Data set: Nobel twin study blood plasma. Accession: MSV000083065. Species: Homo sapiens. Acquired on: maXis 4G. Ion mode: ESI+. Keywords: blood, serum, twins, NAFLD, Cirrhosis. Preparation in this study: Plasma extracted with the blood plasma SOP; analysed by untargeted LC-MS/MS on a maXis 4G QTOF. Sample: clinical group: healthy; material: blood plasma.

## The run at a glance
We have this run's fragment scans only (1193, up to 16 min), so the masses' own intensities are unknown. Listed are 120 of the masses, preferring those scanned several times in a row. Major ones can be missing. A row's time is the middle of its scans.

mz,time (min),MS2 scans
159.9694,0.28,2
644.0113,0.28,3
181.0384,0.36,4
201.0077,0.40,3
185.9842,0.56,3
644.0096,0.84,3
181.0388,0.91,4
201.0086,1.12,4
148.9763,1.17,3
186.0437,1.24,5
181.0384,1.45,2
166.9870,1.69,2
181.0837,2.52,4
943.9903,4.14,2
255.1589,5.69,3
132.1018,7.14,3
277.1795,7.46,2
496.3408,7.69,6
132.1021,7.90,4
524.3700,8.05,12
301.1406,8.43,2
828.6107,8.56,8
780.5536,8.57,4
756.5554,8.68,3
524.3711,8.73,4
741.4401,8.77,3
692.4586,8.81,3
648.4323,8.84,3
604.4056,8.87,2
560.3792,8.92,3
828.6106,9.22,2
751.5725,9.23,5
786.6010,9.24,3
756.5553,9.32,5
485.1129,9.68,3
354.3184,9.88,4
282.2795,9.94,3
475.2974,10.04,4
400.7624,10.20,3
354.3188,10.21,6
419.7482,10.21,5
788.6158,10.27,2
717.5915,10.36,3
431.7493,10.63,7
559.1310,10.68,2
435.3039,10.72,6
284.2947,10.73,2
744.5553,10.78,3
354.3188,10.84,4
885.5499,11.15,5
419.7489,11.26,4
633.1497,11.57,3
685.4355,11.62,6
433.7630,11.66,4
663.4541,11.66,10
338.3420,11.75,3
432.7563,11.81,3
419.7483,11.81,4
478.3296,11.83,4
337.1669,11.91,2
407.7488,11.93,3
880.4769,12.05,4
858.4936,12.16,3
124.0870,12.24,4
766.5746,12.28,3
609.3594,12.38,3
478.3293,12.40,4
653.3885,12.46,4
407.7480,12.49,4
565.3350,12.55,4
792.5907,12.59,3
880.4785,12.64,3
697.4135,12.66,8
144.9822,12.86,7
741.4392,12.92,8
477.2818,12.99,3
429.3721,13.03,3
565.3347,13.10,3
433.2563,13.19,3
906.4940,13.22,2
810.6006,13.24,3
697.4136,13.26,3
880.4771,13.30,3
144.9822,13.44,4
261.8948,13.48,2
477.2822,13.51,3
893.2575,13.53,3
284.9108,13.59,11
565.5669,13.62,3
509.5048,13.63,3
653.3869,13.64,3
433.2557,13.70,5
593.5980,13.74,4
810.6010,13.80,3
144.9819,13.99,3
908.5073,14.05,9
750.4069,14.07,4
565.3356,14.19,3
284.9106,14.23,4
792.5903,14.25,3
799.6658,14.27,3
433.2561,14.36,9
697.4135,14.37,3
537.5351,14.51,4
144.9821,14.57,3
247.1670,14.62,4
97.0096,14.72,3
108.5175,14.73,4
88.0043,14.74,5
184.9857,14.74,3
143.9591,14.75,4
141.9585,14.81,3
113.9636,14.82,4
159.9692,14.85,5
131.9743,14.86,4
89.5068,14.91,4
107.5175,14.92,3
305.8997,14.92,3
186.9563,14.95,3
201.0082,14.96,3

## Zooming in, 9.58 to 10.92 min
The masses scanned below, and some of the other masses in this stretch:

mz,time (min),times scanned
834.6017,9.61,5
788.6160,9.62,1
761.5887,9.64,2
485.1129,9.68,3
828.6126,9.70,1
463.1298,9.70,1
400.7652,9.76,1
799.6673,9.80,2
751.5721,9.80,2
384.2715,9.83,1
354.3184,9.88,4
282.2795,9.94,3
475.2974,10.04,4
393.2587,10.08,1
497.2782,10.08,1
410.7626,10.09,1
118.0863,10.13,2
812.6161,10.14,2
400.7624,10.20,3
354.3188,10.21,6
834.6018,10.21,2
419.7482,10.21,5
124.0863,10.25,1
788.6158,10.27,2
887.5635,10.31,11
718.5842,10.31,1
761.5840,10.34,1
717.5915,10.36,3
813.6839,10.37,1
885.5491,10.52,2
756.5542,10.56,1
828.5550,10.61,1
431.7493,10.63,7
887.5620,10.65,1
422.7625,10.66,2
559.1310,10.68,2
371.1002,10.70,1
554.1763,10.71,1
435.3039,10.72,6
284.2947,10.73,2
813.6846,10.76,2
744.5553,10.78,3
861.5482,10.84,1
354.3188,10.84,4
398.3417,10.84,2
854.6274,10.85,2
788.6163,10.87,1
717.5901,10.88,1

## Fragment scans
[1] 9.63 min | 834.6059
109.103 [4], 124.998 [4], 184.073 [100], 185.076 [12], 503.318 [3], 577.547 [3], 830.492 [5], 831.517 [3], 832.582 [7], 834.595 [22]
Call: Probably PC 40:6, C48H84NO8P, as [M+H]+. A better scan would help confirm this. (p = 0.80)

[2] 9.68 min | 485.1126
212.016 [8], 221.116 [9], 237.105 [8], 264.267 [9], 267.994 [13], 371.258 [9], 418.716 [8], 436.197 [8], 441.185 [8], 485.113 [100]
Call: Ion formula probably C23H21F3N2NaO3S+. Another ion of the same compound would help confirm this.

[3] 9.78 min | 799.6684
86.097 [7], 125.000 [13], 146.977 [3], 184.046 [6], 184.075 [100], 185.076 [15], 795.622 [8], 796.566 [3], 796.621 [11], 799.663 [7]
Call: The ion is C46H92N2O6P+. A better scan would help confirm this.

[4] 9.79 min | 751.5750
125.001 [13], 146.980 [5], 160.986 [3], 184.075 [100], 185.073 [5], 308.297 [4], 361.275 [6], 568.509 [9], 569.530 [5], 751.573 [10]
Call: Ion formula probably C43H80N2O6P+.

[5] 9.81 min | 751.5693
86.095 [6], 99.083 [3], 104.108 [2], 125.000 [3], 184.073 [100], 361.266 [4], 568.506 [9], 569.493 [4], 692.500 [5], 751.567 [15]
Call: The ion is C41H81N2NaO6P+. Another ion of the same compound would help confirm this. (p = 0.91).
Annotated peaks:
- m/z 86.095 C5H12N+
- m/z 692.500 C38H72NNaO6P+ loss of C3H9N
- m/z 751.567 precursor

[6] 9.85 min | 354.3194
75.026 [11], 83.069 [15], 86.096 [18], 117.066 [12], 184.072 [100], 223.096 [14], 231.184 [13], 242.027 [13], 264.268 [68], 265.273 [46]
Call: No confident formula. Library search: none.

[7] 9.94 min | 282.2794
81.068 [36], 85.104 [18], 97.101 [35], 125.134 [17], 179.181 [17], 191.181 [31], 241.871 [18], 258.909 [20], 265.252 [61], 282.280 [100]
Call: The ion is C18H36NO+. Some main peaks are unassigned, so the spectrum may be mixed.

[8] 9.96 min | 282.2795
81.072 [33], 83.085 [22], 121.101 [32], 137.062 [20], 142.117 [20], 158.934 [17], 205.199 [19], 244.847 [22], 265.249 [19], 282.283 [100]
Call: No confident formula. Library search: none.

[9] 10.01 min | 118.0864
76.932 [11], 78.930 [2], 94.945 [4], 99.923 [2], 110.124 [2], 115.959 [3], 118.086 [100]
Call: Ion formula probably C5H12NO2+.

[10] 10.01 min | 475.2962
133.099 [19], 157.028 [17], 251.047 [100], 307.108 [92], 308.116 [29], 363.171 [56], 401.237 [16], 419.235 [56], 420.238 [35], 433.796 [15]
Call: C28H44O4P+; most likely C28H43O4P as [M+H]+. No structure assigned. (p = 0.79). Class: Organic phosphoric acids and derivatives.
Annotated peaks:
- m/z 251.047 C12H12O4P+
- m/z 307.108 C16H20O4P+
- m/z 308.116 C16H21O4P+•
- m/z 363.171 C20H28O4P+
- m/z 419.235 C24H36O4P+ loss of C4H8
Chance of each structure for C28H43O4P [M+H]+:
- 0.29 bis(2,4-ditert-butylphenyl) hydrogen phosphate, CC(C)(C)c1ccc(OP(=O)(O)Oc2ccc(C(C)(C)C)cc2C(C)(C)C)c(C(C)(C)C)c1
- 0.16 CC(C)(C)CC(C)(C)c1ccc(OP(=O)(O)Oc2ccc(C(C)(C)CC(C)(C)C)cc2)cc1
- 0.55 other

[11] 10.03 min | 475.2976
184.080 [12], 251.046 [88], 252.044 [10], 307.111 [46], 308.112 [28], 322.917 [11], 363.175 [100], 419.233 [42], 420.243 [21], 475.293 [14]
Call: Ion formula probably C28H44O4P+.

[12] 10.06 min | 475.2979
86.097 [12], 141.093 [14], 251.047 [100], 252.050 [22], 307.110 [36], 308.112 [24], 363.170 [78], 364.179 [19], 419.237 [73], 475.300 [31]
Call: No confident formula. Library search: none.

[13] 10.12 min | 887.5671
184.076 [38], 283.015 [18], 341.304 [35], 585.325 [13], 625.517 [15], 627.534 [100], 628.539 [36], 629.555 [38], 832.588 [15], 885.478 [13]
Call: No confident formula. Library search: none.

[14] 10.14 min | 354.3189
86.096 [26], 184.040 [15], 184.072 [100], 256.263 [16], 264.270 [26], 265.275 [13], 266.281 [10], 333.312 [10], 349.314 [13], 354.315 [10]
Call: No confident formula. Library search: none.

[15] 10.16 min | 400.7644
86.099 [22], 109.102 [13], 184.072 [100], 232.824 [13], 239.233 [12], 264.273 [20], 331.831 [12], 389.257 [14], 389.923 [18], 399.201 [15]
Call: No confident formula. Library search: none.

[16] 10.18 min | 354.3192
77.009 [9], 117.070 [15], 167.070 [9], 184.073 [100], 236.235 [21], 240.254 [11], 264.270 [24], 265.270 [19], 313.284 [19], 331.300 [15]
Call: No confident formula. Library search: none.

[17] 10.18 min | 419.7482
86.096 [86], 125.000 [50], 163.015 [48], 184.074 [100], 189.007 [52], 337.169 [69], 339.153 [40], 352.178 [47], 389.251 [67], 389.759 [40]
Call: No confident formula. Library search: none.

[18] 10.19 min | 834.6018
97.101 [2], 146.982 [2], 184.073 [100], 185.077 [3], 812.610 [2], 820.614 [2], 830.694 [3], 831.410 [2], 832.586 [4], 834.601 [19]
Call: Probably PC 40:6, C48H84NO8P, as [M+H]+. A better scan would help confirm this. (p = 0.76)

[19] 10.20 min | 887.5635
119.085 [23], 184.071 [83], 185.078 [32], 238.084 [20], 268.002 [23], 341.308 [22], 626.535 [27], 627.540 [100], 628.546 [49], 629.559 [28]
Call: No confident formula. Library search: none.

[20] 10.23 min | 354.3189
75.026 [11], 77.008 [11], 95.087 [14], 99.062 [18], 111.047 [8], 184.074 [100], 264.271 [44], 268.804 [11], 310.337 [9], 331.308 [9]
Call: No confident formula. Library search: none.

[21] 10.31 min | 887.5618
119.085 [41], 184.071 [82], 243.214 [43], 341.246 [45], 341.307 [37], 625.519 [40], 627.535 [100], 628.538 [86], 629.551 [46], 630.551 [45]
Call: No confident formula. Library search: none.

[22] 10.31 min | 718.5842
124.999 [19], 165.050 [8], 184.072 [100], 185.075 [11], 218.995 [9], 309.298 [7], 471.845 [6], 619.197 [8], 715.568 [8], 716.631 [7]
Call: Tentatively the lipid SM 34:2;O2 (C39H77N2O6P, [M+NH4]+). (p = 0.57).
Annotated peaks:
- m/z 124.999 C2H6O4P+

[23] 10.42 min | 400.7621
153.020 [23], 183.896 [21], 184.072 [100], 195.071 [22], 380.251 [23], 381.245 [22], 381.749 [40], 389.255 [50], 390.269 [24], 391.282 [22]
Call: No confident formula. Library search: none.

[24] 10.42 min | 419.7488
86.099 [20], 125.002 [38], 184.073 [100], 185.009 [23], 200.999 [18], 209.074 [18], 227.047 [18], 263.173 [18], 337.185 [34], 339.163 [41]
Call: No confident formula. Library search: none.

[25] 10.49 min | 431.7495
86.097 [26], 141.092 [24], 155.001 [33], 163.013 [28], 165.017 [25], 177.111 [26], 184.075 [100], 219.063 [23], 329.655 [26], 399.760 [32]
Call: No confident formula. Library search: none.

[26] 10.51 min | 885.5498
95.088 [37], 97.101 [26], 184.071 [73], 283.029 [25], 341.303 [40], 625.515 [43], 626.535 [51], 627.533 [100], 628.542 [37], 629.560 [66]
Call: No confident formula. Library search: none.

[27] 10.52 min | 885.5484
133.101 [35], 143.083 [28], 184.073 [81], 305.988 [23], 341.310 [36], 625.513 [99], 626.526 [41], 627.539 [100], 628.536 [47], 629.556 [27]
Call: No confident formula. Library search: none.

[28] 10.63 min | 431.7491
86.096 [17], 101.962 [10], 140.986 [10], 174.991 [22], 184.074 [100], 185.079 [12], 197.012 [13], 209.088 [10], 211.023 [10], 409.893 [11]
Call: No confident formula. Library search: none.

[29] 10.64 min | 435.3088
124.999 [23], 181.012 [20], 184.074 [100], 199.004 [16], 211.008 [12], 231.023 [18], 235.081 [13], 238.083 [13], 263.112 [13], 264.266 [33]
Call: No confident formula. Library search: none.

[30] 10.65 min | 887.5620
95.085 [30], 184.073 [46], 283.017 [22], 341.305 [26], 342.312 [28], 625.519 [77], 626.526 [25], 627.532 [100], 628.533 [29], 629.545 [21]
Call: No confident formula. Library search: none.

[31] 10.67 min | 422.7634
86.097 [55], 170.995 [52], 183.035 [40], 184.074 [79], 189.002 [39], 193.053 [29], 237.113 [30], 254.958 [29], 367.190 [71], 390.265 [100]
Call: No confident formula. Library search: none.

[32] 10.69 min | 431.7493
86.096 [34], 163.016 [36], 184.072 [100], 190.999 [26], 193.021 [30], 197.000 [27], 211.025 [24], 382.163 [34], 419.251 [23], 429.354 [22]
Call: No confident formula. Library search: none.

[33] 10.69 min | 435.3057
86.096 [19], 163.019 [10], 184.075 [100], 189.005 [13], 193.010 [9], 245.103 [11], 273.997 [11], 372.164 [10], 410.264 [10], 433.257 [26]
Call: No confident formula. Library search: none.

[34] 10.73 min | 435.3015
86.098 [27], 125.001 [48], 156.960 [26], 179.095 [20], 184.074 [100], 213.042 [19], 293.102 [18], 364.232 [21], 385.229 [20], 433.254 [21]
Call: No confident formula. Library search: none.

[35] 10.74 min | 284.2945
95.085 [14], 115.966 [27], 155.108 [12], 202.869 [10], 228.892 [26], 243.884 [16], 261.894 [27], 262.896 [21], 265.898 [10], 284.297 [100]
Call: Ion formula probably C18H38NO+. Some main peaks are unassigned, so the spectrum may be mixed.

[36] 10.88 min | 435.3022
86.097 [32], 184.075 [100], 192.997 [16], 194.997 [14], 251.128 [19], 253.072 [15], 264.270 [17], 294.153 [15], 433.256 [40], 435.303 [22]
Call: No confident formula. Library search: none.

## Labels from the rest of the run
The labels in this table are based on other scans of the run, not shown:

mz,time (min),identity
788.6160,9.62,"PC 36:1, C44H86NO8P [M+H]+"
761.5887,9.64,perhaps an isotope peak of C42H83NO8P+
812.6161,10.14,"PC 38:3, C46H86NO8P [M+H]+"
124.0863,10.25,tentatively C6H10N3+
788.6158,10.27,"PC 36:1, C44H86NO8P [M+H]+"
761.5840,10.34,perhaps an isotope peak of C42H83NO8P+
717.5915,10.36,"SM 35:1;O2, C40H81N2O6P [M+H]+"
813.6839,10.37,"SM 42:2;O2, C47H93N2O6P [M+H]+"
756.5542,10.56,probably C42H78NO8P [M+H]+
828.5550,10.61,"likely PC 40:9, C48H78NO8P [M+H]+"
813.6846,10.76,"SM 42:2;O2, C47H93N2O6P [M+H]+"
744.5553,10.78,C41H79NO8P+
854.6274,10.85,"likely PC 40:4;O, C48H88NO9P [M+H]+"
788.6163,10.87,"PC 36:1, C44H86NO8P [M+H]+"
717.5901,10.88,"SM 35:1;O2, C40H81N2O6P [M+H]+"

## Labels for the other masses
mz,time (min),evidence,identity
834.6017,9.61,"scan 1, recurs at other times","likely PC 40:6, C48H84NO8P [M+H]+ (perhaps background, or a peak's tail)"
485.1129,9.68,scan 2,tentatively C23H21F3N2NaO3S+
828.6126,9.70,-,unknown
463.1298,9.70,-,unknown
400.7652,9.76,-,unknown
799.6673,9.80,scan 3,probably C46H92N2O6P+
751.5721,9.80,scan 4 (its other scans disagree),tentatively C43H80N2O6P+
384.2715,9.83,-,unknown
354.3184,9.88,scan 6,unknown
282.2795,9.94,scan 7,probably C18H36NO+ (the spectrum may be mixed)
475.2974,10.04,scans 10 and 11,probably C28H43O4P [M+H]+
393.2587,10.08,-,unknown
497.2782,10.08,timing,probably [M+Na]+ of the molecule that gives 475.2974 (C28H43O4P)
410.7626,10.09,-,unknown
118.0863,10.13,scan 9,tentatively C5H12NO2+
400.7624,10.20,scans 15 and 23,unknown
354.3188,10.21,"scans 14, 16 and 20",unknown
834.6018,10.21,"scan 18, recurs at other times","likely PC 40:6, C48H84NO8P [M+H]+ (perhaps background, or a peak's tail)"
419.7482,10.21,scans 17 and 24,unknown
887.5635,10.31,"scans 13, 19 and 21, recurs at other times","unknown (perhaps background, or a peak's tail)"
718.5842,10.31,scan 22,"tentatively SM 34:2;O2, C39H77N2O6P [M+NH4]+"
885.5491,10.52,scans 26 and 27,unknown
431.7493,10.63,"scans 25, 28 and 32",unknown
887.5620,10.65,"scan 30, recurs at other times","unknown (perhaps background, or a peak's tail)"
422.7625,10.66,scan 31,unknown
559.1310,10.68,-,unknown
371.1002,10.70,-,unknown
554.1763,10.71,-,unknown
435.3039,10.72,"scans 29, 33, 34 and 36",unknown
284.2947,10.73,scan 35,tentatively C18H38NO+ (the spectrum may be mixed)
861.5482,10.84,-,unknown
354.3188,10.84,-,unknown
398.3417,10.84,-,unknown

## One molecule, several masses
- At 10.04 min, 2 masses probably come from one molecule, C28H43O4P: 475.2974 [M+H]+ and 497.2782 [M+Na]+.